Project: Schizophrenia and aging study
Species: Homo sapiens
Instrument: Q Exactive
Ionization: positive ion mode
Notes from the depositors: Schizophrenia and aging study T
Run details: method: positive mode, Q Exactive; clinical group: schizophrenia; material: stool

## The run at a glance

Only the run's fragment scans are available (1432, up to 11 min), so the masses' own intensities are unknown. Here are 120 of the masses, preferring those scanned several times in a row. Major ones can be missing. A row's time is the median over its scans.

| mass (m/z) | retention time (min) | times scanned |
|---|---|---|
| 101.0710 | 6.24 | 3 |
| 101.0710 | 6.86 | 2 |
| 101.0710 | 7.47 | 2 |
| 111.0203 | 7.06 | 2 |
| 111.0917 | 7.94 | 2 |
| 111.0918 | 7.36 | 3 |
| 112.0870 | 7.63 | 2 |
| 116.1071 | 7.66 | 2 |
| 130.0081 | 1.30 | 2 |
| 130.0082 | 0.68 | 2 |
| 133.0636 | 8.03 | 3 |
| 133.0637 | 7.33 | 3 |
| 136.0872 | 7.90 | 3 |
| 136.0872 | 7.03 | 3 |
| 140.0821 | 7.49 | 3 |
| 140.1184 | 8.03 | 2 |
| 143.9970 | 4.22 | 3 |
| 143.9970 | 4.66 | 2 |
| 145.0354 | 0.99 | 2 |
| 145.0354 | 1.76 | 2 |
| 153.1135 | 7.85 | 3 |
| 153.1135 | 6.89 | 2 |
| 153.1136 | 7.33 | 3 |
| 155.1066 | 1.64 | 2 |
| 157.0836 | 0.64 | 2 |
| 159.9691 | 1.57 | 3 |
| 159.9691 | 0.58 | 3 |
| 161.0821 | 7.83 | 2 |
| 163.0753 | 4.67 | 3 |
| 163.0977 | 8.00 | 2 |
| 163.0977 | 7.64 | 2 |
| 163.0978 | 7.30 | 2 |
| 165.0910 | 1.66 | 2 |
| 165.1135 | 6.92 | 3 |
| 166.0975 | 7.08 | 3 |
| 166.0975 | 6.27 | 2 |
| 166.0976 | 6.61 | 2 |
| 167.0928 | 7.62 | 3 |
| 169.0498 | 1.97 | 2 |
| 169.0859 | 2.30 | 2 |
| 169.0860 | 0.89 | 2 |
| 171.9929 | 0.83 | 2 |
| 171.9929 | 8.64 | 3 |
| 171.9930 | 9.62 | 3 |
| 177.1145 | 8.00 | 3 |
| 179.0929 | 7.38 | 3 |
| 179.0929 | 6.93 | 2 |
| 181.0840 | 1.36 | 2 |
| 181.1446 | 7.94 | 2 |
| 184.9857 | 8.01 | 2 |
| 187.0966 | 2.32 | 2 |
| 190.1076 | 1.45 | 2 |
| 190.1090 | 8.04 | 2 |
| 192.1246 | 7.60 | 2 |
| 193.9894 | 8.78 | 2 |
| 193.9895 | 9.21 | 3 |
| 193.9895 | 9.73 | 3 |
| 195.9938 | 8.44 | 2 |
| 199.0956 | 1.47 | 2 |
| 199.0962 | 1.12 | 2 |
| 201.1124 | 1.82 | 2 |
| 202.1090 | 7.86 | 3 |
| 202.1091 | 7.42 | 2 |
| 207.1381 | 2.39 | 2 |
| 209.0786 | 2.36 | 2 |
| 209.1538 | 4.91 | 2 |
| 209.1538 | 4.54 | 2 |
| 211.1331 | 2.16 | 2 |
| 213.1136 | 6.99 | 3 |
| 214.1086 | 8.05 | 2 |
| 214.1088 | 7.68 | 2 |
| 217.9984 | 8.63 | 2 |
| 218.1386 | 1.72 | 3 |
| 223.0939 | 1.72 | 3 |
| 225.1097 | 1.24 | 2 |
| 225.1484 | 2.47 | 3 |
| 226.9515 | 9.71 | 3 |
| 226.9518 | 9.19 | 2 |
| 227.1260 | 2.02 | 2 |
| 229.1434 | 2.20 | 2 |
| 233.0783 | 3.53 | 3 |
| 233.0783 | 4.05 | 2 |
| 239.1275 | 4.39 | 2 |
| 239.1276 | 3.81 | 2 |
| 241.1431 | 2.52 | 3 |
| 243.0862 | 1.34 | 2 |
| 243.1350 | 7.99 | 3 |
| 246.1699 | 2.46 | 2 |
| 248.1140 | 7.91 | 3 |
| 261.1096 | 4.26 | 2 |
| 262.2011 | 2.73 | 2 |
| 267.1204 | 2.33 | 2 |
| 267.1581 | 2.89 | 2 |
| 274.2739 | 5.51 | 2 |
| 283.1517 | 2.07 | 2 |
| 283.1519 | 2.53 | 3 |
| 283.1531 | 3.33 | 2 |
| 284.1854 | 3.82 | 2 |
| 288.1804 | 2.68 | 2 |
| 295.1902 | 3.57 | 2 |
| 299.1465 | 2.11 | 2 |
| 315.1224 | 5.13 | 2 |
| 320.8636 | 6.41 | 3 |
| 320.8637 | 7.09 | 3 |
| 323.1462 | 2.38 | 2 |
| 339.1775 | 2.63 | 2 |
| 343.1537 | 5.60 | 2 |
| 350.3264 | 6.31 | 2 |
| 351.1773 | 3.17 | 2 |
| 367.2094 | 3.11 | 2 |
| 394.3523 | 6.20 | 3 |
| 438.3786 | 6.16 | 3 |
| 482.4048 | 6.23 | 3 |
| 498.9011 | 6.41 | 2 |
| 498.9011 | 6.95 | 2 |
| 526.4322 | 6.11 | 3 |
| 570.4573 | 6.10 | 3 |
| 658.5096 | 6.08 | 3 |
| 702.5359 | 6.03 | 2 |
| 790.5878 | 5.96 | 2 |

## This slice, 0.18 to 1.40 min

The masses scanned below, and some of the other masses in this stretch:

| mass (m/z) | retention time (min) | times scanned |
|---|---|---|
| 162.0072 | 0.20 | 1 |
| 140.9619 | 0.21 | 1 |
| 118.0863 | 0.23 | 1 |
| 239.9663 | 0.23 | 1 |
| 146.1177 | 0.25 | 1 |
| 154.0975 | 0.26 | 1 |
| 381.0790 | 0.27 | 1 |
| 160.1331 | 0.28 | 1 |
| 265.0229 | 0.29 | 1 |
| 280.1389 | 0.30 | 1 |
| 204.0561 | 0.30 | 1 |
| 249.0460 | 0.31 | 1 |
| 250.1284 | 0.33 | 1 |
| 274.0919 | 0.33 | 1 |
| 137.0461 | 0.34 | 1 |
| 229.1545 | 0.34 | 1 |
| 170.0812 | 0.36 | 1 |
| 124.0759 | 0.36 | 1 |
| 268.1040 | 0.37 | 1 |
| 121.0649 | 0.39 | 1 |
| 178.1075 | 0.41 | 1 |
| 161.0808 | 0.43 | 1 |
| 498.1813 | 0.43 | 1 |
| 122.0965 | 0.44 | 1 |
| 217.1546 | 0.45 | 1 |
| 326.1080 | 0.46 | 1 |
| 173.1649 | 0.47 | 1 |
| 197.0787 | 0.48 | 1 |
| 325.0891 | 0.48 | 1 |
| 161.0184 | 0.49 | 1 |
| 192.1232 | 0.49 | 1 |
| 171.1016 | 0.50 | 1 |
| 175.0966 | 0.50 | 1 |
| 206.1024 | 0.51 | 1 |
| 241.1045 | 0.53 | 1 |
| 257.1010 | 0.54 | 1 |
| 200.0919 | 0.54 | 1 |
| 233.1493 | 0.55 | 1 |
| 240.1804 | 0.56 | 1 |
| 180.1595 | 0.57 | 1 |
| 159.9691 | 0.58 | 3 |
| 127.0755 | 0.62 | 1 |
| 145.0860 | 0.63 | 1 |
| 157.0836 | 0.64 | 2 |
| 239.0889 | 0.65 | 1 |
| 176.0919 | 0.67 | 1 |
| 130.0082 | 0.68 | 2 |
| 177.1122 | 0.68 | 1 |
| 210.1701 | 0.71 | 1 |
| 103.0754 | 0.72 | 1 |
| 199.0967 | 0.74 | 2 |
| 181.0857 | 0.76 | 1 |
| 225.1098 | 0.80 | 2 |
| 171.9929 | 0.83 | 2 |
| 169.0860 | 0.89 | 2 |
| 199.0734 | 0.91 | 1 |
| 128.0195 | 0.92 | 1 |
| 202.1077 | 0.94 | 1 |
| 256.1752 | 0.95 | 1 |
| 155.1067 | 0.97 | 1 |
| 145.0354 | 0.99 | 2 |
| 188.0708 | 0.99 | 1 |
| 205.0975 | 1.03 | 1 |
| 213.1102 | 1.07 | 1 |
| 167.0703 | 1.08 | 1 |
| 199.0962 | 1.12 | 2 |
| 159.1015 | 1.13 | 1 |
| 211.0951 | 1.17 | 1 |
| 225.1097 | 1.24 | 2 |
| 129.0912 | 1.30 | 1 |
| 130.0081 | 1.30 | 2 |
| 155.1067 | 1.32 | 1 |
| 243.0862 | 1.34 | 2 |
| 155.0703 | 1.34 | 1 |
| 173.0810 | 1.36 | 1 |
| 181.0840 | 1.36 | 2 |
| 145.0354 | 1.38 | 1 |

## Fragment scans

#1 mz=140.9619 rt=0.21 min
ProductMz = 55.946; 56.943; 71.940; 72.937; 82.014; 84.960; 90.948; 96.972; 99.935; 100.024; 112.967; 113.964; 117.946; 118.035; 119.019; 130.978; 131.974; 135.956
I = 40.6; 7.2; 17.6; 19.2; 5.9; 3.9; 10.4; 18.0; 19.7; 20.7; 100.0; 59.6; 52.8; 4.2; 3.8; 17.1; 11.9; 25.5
Reads as inorganic or metal-containing ion. Estimated probability 0.80.

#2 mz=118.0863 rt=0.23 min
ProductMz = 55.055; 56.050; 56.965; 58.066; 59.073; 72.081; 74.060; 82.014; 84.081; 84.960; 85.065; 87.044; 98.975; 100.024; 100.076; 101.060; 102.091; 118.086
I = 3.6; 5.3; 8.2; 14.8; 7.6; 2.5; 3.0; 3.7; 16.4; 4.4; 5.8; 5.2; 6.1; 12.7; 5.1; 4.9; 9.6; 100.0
Composition C5H12NO2+; not identified further.

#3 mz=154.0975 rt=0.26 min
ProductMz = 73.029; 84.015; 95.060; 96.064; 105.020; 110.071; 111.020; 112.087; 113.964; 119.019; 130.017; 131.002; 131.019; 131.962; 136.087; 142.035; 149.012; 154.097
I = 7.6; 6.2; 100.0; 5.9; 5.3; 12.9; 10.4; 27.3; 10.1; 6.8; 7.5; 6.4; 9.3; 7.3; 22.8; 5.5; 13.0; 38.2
C7H12N3O+; most likely C7H11N3O as [M+H]+. No structure assigned. Estimated probability 1.00.
Peak formulas, by exact mass: 154.097 C7H12N3O+ (precursor) | 136.087 C7H10N3+ loss of H2O | 112.087 C5H10N3+ loss of C2H2O | 110.071 C5H8N3+ loss of C2H4O | 95.060 C5H7N2+ loss of C2H5NO
Candidates for C7H11N3O [M+H]+, with the chance of each: N-Acetylhistamine, CC(=O)NCCc1c[nH]cn1: 0.26 | N-[2-(1H-imidazol-2-yl)ethyl]acetamide, CC(=O)NCCc1ncc[nH]1: 0.06 | other: 0.68

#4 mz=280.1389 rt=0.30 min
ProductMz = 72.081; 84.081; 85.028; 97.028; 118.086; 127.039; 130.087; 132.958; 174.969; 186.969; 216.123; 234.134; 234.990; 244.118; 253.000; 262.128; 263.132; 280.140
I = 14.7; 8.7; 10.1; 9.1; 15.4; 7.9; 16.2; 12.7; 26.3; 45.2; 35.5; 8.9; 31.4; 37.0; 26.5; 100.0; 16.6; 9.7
C11H22NO7+; most likely C11H21NO7 as [M+H]+. No structure assigned. Estimated probability 0.94. Likely class: Carboxylic acids and derivatives.
Peak formulas, by exact mass: 280.140 C11H22NO7+ (precursor) | 262.128 C11H20NO6+ loss of H2O | 244.118 C11H18NO5+ loss of 2 H2O | 234.134 C10H20NO5+ loss of CH2O2 | 216.123 C10H18NO4+ loss of CH2O2 + H2O | 130.087 C6H12NO2+ | 127.039 C6H7O3+ | 118.086 C5H12NO2+ | 97.028 C5H5O2+ | 85.028 C4H5O2+ | 84.081 C5H10N+ | 72.081 C4H10N+
Candidates for C11H21NO7 [M+H]+, with the chance of each: N-(1-Deoxy-1-fructosyl)valine, CC(C)C(NCC1(O)OC(CO)C(O)C1O)C(=O)O: 0.15 | CC(C)C(NCC(=O)C(O)C(O)C(O)CO)C(=O)O: 0.08 | N-(1-deoxy-fructopyranos-1-yl)-valine betaine, CC(C)C(NCC1(O)OCC(O)C(O)C1O)C(=O)O: 0.07 | other: 0.70

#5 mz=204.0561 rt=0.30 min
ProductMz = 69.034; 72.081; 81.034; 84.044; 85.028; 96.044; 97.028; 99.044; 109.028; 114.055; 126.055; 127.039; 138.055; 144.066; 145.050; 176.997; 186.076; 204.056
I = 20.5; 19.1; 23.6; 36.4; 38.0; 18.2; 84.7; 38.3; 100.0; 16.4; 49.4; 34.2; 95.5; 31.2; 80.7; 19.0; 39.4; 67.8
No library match. Formula: undetermined. Fragments with one fitting formula: 144.066 C6H10NO3+, 127.039 C6H7O3+, 126.055 C6H8NO2+.

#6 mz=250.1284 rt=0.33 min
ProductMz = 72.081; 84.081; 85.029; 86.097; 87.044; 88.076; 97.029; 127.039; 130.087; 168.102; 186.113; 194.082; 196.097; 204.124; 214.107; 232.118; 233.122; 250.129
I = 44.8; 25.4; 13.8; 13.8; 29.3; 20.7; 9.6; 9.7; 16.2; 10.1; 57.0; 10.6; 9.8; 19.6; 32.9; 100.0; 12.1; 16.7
C10H20NO6+; most likely C10H19NO6 as [M+H]+. No structure assigned. Estimated probability 0.92. Likely class: Carboxylic acids and derivatives.
Peak formulas, by exact mass: 250.129 C10H20NO6+ (precursor) | 232.118 C10H18NO5+ loss of H2O | 214.107 C10H16NO4+ loss of 2 H2O | 204.124 C9H18NO4+ loss of CH2O2 | 196.097 C10H14NO3+ loss of 3 H2O | 186.113 C9H16NO3+ loss of CH2O2 + H2O | 168.102 C9H14NO2+ | 130.087 C6H12NO2+ | 127.039 C6H7O3+ | 97.029 C5H5O2+ | 88.076 C4H10NO+ | 87.044 C4H7O2+ | 86.097 C5H12N+ | 85.029 C4H5O2+ | 84.081 C5H10N+ | 72.081 C4H10N+
Candidates for C10H19NO6 [M+H]+, with the chance of each: CC(C)C(NCC1(O)OCC(O)C1O)C(=O)O (in silico): 0.14 | CC(C)C(NCC(=O)C(O)C(O)CO)C(=O)O: 0.13 | O=C(O)CCCCNCC1(O)OCC(O)C1O: 0.04 | other: 0.69

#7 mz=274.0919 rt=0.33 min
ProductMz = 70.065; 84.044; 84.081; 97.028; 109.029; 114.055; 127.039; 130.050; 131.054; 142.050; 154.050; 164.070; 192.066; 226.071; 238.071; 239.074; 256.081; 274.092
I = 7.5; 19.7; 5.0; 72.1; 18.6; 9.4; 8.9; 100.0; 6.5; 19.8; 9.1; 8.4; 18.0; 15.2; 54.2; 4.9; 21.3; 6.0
Composition C11H16NO7+; not identified further. Estimated probability 0.99. Likely class: Carboxylic acids and derivatives.
Peak formulas, by exact mass: 274.092 C11H16NO7+ (precursor) | 256.081 C11H14NO6+ loss of H2O | 238.071 C11H12NO5+ loss of 2 H2O | 226.071 C10H12NO5+ loss of CH4O2 | 192.066 C10H10NO3+ | 164.070 C9H10NO2+ | 154.050 C7H8NO3+ | 142.050 C6H8NO3+ | 130.050 C5H8NO3+ | 127.039 C6H7O3+ | 114.055 C5H8NO2+ | 109.029 C6H5O2+ | 97.028 C5H5O2+ | 84.081 C5H10N+ | 84.044 C4H6NO+ | 70.065 C4H8N+
Candidates for C11H17NO8 [M+H-H2O]+, with the chance of each: N-Fructosyl pyroglutamate, O=C(O)C1CCC(=O)N1CC1(O)OC(CO)C(O)C1O: 0.12 | O=C(O)C1CCC(=O)N1CC1(O)OCC(O)C(O)C1O: 0.07 | O=C(CN1C(=O)CCC1C(=O)O)C(O)C(O)C(O)CO: 0.04 | other: 0.77

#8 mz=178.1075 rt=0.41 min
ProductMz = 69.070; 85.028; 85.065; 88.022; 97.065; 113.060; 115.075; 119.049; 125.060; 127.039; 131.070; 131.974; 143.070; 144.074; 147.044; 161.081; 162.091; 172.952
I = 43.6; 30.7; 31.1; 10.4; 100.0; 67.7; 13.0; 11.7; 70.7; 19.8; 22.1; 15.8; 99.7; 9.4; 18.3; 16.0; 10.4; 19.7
C7H16NO4+; most likely C7H12O4 as [M+NH4]+. No structure assigned. Estimated probability 0.98.
Peak formulas, by exact mass: 161.081 C7H13O4+ loss of NH3 | 143.070 C7H11O3+ loss of H2O + NH3 | 131.070 C6H11O3+ loss of CH5NO | 125.060 C7H9O2+ loss of 2 H2O + NH3 | 115.075 C6H11O2+ loss of CH5NO2 | 113.060 C6H9O2+ | 97.065 C6H9O+ | 85.065 C5H9O+ loss of C2H7NO3 | 85.028 C4H5O2+ | 69.070 C5H9+

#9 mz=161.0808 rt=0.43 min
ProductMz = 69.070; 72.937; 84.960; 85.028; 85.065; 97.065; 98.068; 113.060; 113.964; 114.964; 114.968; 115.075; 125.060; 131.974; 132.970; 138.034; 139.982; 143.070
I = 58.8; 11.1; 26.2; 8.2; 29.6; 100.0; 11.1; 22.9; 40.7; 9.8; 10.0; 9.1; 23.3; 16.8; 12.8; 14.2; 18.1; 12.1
Elutes with scan 8, and together they fit one molecule, C7H12O4, as [M+NH4]+ there and [M+H]+ here. That would make the ion C7H13O4+.
Peak formulas, by exact mass: 143.070 C7H11O3+ loss of H2O | 125.060 C7H9O2+ loss of 2 H2O | 115.075 C6H11O2+ loss of CH2O2 | 113.060 C6H9O2+ loss of CH4O2 | 97.065 C6H9O+ loss of CH2O2 + H2O | 85.065 C5H9O+ loss of C2H4O3 | 85.028 C4H5O2+ loss of C3H8O2 | 69.070 C5H9+ loss of C2H4O4

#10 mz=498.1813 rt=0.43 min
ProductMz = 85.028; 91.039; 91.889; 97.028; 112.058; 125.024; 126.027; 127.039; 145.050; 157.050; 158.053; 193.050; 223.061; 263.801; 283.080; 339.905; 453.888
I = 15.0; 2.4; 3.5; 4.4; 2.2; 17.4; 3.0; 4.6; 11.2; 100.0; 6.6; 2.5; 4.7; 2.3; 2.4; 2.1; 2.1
C19H32NO14+; most likely C19H28O14 as [M+NH4]+. No structure assigned. Estimated probability 0.98.
Peak formulas, by exact mass: 223.061 C11H11O5+ | 157.050 C7H9O4+ | 145.050 C6H9O4+ | 127.039 C6H7O3+ | 125.024 C6H5O3+ | 97.028 C5H5O2+ | 85.028 C4H5O2+
Candidates for C19H28O14 [M+NH4]+, with the chance of each: COc1cc(OC2OC(COC3OC(CO)C(O)C(O)C3O)C(O)C(O)C2O)cc(O)c1O (in silico): 0.09 | COc1c(O)cc(OC2OC(COC3OC(CO)C(O)C(O)C3O)C(O)C(O)C2O)cc1O (in silico): 0.04 | other: 0.87

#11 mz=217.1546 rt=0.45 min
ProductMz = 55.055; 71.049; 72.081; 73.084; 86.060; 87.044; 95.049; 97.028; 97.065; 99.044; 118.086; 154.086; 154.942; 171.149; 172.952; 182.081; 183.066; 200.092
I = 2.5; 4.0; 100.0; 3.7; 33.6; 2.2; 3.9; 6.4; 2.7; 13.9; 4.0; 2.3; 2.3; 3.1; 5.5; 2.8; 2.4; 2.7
C10H21N2O3+; most likely C10H20N2O3 as [M+H]+. No structure assigned. Estimated probability 0.96. Likely class: Carboxylic acids and derivatives.
Peak formulas, by exact mass: 118.086 C5H12NO2+ loss of C5H9NO | 99.044 C5H7O2+ | 97.028 C5H5O2+ | 86.060 C4H8NO+ | 72.081 C4H10N+ | 71.049 C4H7O+
Candidates for C10H20N2O3 [M+H]+, with the chance of each: Valylvaline, CC(C)C(N)C(=O)NC(C(=O)O)C(C)C: 0.19 | other: 0.81

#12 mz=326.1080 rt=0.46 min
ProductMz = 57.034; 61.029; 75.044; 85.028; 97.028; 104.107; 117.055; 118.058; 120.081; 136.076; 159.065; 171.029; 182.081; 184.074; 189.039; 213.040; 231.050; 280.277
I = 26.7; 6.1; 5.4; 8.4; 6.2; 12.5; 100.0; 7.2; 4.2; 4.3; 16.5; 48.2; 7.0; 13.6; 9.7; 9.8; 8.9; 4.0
C11H20NO10+; most likely C11H16O10 as [M+NH4]+. No structure assigned. Estimated probability 0.97.
Peak formulas, by exact mass: 231.050 C9H11O7+ | 213.040 C9H9O6+ | 189.039 C7H9O6+ | 182.081 C9H12NO3+ | 171.029 C7H7O5+ | 159.065 C7H11O4+ | 117.055 C5H9O3+ | 97.028 C5H5O2+ | 85.028 C4H5O2+ | 75.044 C3H7O2+ | 61.029 C2H5O2+ | 57.034 C3H5O+

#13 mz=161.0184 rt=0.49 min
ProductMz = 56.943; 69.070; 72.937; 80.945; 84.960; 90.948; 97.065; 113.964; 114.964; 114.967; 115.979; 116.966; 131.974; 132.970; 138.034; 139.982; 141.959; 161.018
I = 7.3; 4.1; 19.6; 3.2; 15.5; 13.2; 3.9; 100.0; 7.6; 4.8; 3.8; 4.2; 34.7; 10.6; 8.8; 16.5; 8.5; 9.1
Reads as inorganic or metal-containing ion. Estimated probability 0.80.

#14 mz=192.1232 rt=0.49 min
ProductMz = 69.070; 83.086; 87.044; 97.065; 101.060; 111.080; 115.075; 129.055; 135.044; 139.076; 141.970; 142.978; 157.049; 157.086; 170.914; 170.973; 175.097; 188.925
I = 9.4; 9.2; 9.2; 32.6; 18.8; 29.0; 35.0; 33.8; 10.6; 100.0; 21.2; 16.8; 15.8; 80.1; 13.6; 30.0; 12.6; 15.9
C8H18NO4+; most likely C8H14O4 as [M+NH4]+. No structure assigned. Estimated probability 0.96.
Peak formulas, by exact mass: 175.097 C8H15O4+ loss of NH3 | 157.086 C8H13O3+ loss of H2O + NH3 | 139.076 C8H11O2+ loss of 2 H2O + NH3 | 129.055 C6H9O3+ | 115.075 C6H11O2+ loss of C2H7NO2 | 111.080 C7H11O+ | 101.060 C5H9O2+ loss of C3H9NO2 | 97.065 C6H9O+ | 87.044 C4H7O2+ | 83.086 C6H11+ | 69.070 C5H9+

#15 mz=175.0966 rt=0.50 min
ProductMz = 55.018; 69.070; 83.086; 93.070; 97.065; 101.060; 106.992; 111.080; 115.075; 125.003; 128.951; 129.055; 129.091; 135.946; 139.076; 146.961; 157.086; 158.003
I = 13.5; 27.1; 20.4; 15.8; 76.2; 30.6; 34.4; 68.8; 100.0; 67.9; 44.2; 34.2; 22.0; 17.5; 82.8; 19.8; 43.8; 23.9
Appears at about the same time as scan 14, and the two masses fit one molecule, C8H14O4, as [M+NH4]+ there and [M+H]+ here. So this ion is probably C8H15O4+.
Peak formulas, by exact mass: 157.086 C8H13O3+ loss of H2O | 139.076 C8H11O2+ loss of 2 H2O | 129.091 C7H13O2+ loss of CH2O2 | 129.055 C6H9O3+ loss of C2H6O | 115.075 C6H11O2+ loss of C2H4O2 | 111.080 C7H11O+ loss of CH2O2 + H2O | 101.060 C5H9O2+ loss of C3H6O2 | 97.065 C6H9O+ loss of C2H6O3 | 93.070 C7H9+ | 83.086 C6H11+ loss of C2H4O4 | 69.070 C5H9+ | 55.018 C3H3O+

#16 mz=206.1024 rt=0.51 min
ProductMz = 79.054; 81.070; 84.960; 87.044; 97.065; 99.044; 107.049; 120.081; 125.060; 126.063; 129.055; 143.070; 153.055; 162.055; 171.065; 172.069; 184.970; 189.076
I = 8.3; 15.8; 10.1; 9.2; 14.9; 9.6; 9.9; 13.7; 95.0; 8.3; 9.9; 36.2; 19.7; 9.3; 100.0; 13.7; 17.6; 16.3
C8H16NO5+; most likely C8H12O5 as [M+NH4]+. No structure assigned. Estimated probability 0.97.
Peak formulas, by exact mass: 189.076 C8H13O5+ loss of NH3 | 171.065 C8H11O4+ loss of H2O + NH3 | 153.055 C8H9O3+ loss of 2 H2O + NH3 | 143.070 C7H11O3+ loss of CH5NO2 | 129.055 C6H9O3+ loss of C2H7NO2 | 125.060 C7H9O2+ | 107.049 C7H7O+ | 99.044 C5H7O2+ | 97.065 C6H9O+ | 87.044 C4H7O2+ | 81.070 C6H9+ | 79.054 C6H7+

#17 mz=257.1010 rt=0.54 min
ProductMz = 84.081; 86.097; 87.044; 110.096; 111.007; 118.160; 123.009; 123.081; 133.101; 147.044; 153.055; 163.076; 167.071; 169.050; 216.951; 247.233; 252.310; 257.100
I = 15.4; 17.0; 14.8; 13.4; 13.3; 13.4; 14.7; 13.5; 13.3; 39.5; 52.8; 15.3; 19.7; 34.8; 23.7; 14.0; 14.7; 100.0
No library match. Formula: undetermined. Fragments with one fitting formula: 169.050 C8H9O4+, 167.071 C9H11O3+, 153.055 C8H9O3+, 133.101 C10H13+, 123.081 C8H11O+, 87.044 C4H7O2+, 86.097 C5H12N+, 84.081 C5H10N+.

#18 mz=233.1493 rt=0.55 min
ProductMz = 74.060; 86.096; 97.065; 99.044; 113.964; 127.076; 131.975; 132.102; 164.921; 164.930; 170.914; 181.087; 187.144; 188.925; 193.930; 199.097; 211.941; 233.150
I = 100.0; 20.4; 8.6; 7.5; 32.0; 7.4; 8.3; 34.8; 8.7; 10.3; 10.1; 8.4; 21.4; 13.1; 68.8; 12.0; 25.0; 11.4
C10H21N2O4+; most likely C10H20N2O4 as [M+H]+. No structure assigned. Estimated probability 0.98. Likely class: Carboxylic acids and derivatives.
Peak formulas, by exact mass: 233.150 C10H21N2O4+ (precursor) | 187.144 C9H19N2O2+ loss of CH2O2 | 132.102 C6H14NO2+ | 127.076 C7H11O2+ | 99.044 C5H7O2+ | 97.065 C6H9O+ | 86.096 C5H12N+ | 74.060 C3H8NO+

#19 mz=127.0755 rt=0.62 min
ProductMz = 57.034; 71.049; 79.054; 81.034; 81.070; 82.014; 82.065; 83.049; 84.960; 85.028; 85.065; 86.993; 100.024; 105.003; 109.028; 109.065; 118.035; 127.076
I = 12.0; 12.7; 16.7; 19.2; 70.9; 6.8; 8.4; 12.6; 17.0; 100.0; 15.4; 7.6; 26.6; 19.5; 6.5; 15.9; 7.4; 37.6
Composition C7H11O2+; not identified further. Estimated probability 1.00.
Peak formulas, by exact mass: 127.076 C7H11O2+ (precursor) | 109.065 C7H9O+ loss of H2O | 85.065 C5H9O+ loss of C2H2O | 85.028 C4H5O2+ loss of C3H6 | 83.049 C5H7O+ loss of C2H4O | 81.070 C6H9+ loss of CH2O2 | 81.034 C5H5O+ loss of C2H6O | 79.054 C6H7+ loss of CH4O2 | 71.049 C4H7O+ loss of C3H4O | 57.034 C3H5O+ loss of C4H6O

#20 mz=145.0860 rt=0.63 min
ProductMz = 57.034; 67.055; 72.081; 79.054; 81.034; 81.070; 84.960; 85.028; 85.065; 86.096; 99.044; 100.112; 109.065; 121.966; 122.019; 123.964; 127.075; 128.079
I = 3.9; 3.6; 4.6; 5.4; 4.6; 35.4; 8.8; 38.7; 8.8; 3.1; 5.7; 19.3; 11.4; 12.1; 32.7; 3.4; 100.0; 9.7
C7H13O3+; most likely C7H12O3 as [M+H]+. No structure assigned. Estimated probability 0.95.
Peak formulas, by exact mass: 127.075 C7H11O2+ loss of H2O | 109.065 C7H9O+ loss of 2 H2O | 99.044 C5H7O2+ loss of C2H6O | 85.065 C5H9O+ loss of C2H4O2 | 85.028 C4H5O2+ loss of C3H8O | 81.070 C6H9+ loss of CH2O2 + H2O | 81.034 C5H5O+ | 79.054 C6H7+
Candidates for C7H12O3 [M+H]+, with the chance of each: 3-(oxolan-2-yl)propanoic acid, O=C(O)CCC1CCCO1: 0.06 | 5-(2-hydroxypropyl)oxolan-2-one, CC(O)CC1CCC(=O)O1: 0.04 | other: 0.90

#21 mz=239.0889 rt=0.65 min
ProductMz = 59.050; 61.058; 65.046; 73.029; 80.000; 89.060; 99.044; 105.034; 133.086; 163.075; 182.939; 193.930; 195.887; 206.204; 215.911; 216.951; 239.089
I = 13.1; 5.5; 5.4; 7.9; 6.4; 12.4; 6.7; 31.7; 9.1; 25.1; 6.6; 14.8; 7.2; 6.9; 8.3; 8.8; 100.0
Composition C10H16NaO5+; not identified further. Another ion of the same compound would help confirm this. Estimated probability 0.94.
Peak formulas, by exact mass: 239.089 C10H16NaO5+ (precursor) | 163.075 C10H11O2+ | 133.086 C6H13O3+ | 105.034 C7H5O+ | 99.044 C5H7O2+ | 89.060 C4H9O2+ | 73.029 C3H5O2+ | 59.050 C3H7O+

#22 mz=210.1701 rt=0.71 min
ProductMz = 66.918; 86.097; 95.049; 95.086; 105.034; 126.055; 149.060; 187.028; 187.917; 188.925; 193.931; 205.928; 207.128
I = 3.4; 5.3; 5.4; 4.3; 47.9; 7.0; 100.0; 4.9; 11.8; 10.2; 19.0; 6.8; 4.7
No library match. Formula: undetermined.

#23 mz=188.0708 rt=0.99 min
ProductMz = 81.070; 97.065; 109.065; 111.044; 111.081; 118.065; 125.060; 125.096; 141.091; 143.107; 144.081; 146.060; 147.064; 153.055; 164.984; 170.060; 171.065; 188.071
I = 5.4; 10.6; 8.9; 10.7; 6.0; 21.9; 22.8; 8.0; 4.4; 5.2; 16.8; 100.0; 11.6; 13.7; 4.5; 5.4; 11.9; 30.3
Composition C11H10NO2+; not identified further. Estimated probability 1.00.
Peak formulas, by exact mass: 188.071 C11H10NO2+ (precursor) | 170.060 C11H8NO+ loss of H2O | 146.060 C9H8NO+ loss of C2H2O | 144.081 C10H10N+ loss of CO2 | 118.065 C8H8N+ loss of C3H2O2 | 111.044 C6H7O2+ loss of C5H3N

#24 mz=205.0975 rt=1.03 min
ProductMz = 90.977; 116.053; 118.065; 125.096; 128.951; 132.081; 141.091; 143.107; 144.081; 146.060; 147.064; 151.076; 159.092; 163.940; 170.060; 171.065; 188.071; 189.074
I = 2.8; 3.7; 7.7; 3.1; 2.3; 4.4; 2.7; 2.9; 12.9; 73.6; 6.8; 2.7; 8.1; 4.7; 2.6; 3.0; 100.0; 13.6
Tryptophan, C11H12N2O2, [M+H]+, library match (level 2). SMILES NC(Cc1c[nH]c2ccccc12)C(=O)O Could also be O=C(O)CNCc1c[nH]c2ccccc12. Compound class: Organoheterocyclic compounds > Indoles and derivatives.
Peak formulas, by exact mass: 188.071 C11H10NO2+ loss of NH3 | 170.060 C11H8NO+ loss of H2O + NH3 | 159.092 C10H11N2+ loss of CH2O2 | 146.060 C9H8NO+ loss of C2H5NO | 144.081 C10H10N+ loss of CH3NO2 | 132.081 C9H10N+ loss of C2H3NO2 | 118.065 C8H8N+ loss of C3H5NO2

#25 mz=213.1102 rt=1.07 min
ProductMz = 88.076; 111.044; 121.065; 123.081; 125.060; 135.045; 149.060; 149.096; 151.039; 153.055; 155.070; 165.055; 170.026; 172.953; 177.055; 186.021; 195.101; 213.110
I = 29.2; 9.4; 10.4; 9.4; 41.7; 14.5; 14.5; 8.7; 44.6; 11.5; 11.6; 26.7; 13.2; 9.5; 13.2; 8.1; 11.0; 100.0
Tentative composition C9H18NaO4+. This spectrum alone may not be enough to confirm it.

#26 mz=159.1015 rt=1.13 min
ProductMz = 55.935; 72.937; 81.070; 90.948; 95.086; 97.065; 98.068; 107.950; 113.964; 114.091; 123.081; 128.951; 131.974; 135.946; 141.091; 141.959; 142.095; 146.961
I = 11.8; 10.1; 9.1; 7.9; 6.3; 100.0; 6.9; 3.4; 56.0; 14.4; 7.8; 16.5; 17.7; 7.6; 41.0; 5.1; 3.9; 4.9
C8H15O3+; most likely C8H14O3 as [M+H]+. No structure assigned. Estimated probability 0.95.
Peak formulas, by exact mass: 141.091 C8H13O2+ loss of H2O | 123.081 C8H11O+ loss of 2 H2O | 97.065 C6H9O+ loss of C2H6O2 | 95.086 C7H11+ loss of CH2O2 + H2O | 81.070 C6H9+ loss of C2H6O3

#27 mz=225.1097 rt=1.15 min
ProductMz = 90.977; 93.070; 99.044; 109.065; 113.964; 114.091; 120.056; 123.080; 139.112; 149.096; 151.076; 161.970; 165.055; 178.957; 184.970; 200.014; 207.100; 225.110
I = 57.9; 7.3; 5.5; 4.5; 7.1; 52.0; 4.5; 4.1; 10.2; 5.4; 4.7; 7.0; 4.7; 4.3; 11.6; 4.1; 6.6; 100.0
Composition C10H18NaO4+; not identified further.

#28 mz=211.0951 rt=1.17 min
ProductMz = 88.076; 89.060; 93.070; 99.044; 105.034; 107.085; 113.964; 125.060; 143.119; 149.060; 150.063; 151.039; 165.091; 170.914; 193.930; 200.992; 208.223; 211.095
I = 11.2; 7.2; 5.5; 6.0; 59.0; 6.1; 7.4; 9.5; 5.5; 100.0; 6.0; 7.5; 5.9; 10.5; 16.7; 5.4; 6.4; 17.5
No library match. Formula: undetermined. Fragments with one fitting formula: 125.060 C7H9O2+, 99.044 C5H7O2+, 93.070 C7H9+, 89.060 C4H9O2+, 88.076 C4H10NO+.

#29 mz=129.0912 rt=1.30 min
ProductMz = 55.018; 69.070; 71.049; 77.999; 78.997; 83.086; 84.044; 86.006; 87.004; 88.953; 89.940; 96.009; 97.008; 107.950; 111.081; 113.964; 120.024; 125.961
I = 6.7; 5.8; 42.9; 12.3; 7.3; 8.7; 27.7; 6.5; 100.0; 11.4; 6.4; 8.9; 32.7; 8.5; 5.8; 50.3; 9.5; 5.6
C7H13O2+; most likely C7H12O2 as [M+H]+. No structure assigned. Much of the strong signal is not assigned to this ion.

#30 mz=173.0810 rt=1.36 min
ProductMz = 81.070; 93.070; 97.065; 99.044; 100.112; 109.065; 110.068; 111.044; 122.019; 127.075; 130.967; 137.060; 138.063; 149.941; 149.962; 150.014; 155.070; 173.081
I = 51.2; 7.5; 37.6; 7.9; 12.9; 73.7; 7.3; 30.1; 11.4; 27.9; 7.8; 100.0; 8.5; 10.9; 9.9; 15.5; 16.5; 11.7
Composition C8H13O4+; not identified further. Estimated probability 1.00.
Peak formulas, by exact mass: 173.081 C8H13O4+ (precursor) | 155.070 C8H11O3+ loss of H2O | 137.060 C8H9O2+ loss of 2 H2O | 127.075 C7H11O2+ loss of CH2O2 | 111.044 C6H7O2+ loss of C2H6O2 | 109.065 C7H9O+ loss of CH2O2 + H2O | 99.044 C5H7O2+ loss of C3H6O2 | 97.065 C6H9O+ loss of C2H4O3 | 93.070 C7H9+ loss of CH4O4 | 81.070 C6H9+ loss of C2H4O4

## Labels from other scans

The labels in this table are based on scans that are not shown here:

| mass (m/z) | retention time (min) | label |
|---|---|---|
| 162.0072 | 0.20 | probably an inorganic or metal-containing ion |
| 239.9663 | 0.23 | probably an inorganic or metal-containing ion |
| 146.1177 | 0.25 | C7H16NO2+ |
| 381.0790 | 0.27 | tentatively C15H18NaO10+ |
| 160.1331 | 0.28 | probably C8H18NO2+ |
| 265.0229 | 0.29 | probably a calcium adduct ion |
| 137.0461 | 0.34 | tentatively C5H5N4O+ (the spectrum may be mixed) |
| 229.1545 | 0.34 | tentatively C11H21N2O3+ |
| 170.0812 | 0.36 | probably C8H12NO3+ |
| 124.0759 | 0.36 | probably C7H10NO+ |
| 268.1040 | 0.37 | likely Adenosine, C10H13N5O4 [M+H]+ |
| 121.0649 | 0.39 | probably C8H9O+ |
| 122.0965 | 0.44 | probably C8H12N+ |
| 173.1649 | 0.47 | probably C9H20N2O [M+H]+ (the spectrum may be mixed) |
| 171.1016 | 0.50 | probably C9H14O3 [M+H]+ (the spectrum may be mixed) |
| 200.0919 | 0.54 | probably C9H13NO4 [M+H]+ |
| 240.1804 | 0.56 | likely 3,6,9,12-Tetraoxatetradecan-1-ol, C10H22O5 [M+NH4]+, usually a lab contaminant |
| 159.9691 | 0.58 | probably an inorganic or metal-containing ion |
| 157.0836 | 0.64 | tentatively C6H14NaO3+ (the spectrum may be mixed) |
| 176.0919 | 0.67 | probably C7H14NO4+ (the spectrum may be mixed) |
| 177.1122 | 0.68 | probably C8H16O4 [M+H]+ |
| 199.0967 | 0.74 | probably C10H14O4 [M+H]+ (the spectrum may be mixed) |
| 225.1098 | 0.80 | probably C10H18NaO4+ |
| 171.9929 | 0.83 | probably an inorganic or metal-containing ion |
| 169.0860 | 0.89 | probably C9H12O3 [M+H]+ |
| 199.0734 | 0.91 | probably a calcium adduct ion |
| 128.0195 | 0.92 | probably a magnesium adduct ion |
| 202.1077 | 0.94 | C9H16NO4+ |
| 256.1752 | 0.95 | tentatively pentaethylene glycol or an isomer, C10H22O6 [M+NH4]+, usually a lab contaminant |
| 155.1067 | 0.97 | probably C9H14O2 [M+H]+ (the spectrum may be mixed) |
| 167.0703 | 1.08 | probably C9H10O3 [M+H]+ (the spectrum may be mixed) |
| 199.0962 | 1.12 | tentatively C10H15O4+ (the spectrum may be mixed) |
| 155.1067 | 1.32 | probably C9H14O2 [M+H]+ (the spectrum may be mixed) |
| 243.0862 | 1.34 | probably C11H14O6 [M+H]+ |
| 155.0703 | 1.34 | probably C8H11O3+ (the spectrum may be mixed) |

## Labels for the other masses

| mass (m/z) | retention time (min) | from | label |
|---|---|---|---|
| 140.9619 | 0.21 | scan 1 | probably an inorganic or metal-containing ion |
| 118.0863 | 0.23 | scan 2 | probably C5H12NO2+ |
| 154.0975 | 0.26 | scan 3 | probably C7H11N3O [M+H]+ |
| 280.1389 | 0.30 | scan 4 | probably C11H21NO7 [M+H]+ |
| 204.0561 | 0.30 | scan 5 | no label |
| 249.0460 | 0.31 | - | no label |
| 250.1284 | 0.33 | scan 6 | probably C10H19NO6 [M+H]+ |
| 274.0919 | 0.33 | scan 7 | C11H16NO7+ |
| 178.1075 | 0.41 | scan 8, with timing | probably [M+NH4]+ of the molecule that gives 161.0808 (C7H12O4) |
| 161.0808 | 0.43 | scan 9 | probably C7H12O4 [M+H]+ |
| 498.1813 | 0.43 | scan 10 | probably C19H28O14 [M+NH4]+ |
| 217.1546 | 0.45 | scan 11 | probably C10H20N2O3 [M+H]+ |
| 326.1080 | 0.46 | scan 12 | probably C11H16O10 [M+NH4]+ |
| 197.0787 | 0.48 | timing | probably [M+Na]+ of the molecule that gives 175.0966 (C8H14O4) |
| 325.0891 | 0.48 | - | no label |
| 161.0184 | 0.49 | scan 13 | probably an inorganic or metal-containing ion |
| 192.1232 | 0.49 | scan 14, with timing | probably [M+NH4]+ of the molecule that gives 175.0966 (C8H14O4) |
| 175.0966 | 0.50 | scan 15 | probably C8H14O4 [M+H]+ |
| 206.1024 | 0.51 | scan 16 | probably C8H12O5 [M+NH4]+ |
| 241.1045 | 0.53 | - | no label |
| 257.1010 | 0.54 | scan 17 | no label |
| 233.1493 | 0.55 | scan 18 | probably C10H20N2O4 [M+H]+ |
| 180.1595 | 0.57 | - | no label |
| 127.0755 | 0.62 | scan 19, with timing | probably [M+H-H2O]+ of the molecule that gives 145.0860 (C7H12O3) |
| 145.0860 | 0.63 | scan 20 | probably C7H12O3 [M+H]+ |
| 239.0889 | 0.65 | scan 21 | probably C10H16NaO5+ |
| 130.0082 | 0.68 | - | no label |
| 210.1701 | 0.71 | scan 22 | no label |
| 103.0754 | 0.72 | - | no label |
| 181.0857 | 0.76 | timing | probably [M+H-H2O]+ of the molecule that gives 199.0967 (C10H14O4) |
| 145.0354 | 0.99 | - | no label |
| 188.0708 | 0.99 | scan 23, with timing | probably [M+H-NH3]+ of the molecule that gives 205.0975 (putatively Tryptophan or an isomer) |
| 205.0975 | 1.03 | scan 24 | putatively Tryptophan or an isomer, C11H12N2O2 [M+H]+ |
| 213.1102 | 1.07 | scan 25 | tentatively C9H18NaO4+ |
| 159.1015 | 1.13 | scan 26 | probably C8H14O3 [M+H]+ |
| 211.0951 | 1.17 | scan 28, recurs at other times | no label (perhaps background, or a peak's tail) |
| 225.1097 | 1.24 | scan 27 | probably C10H18NaO4+ |
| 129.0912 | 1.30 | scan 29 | probably C7H12O2 [M+H]+ (the spectrum may be mixed) |
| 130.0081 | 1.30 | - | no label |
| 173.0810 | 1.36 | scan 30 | C8H13O4+ |
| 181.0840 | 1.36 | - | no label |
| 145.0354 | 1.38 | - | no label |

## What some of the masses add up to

- At 0.43 min, 2 masses probably come from one molecule, C7H12O4: 161.0808 [M+H]+ and 178.1075 [M+NH4]+.
- At 0.50 min, 3 masses probably come from one molecule, C8H14O4: 175.0966 [M+H]+, 197.0787 [M+Na]+ and 192.1232 [M+NH4]+.
- At 0.63 min, 2 masses probably come from one molecule, C7H12O3: 145.0860 [M+H]+ and 127.0755 [M+H-H2O]+.
- At 0.74 min, 2 masses probably come from one molecule, C10H14O4: 199.0967 [M+H]+ and 181.0857 [M+H-H2O]+.
- At 1.03 min, 2 masses probably come from one molecule, putatively Tryptophan or an isomer (C11H12N2O2): 205.0975 [M+H]+ and 188.0708 [M+H-NH3]+.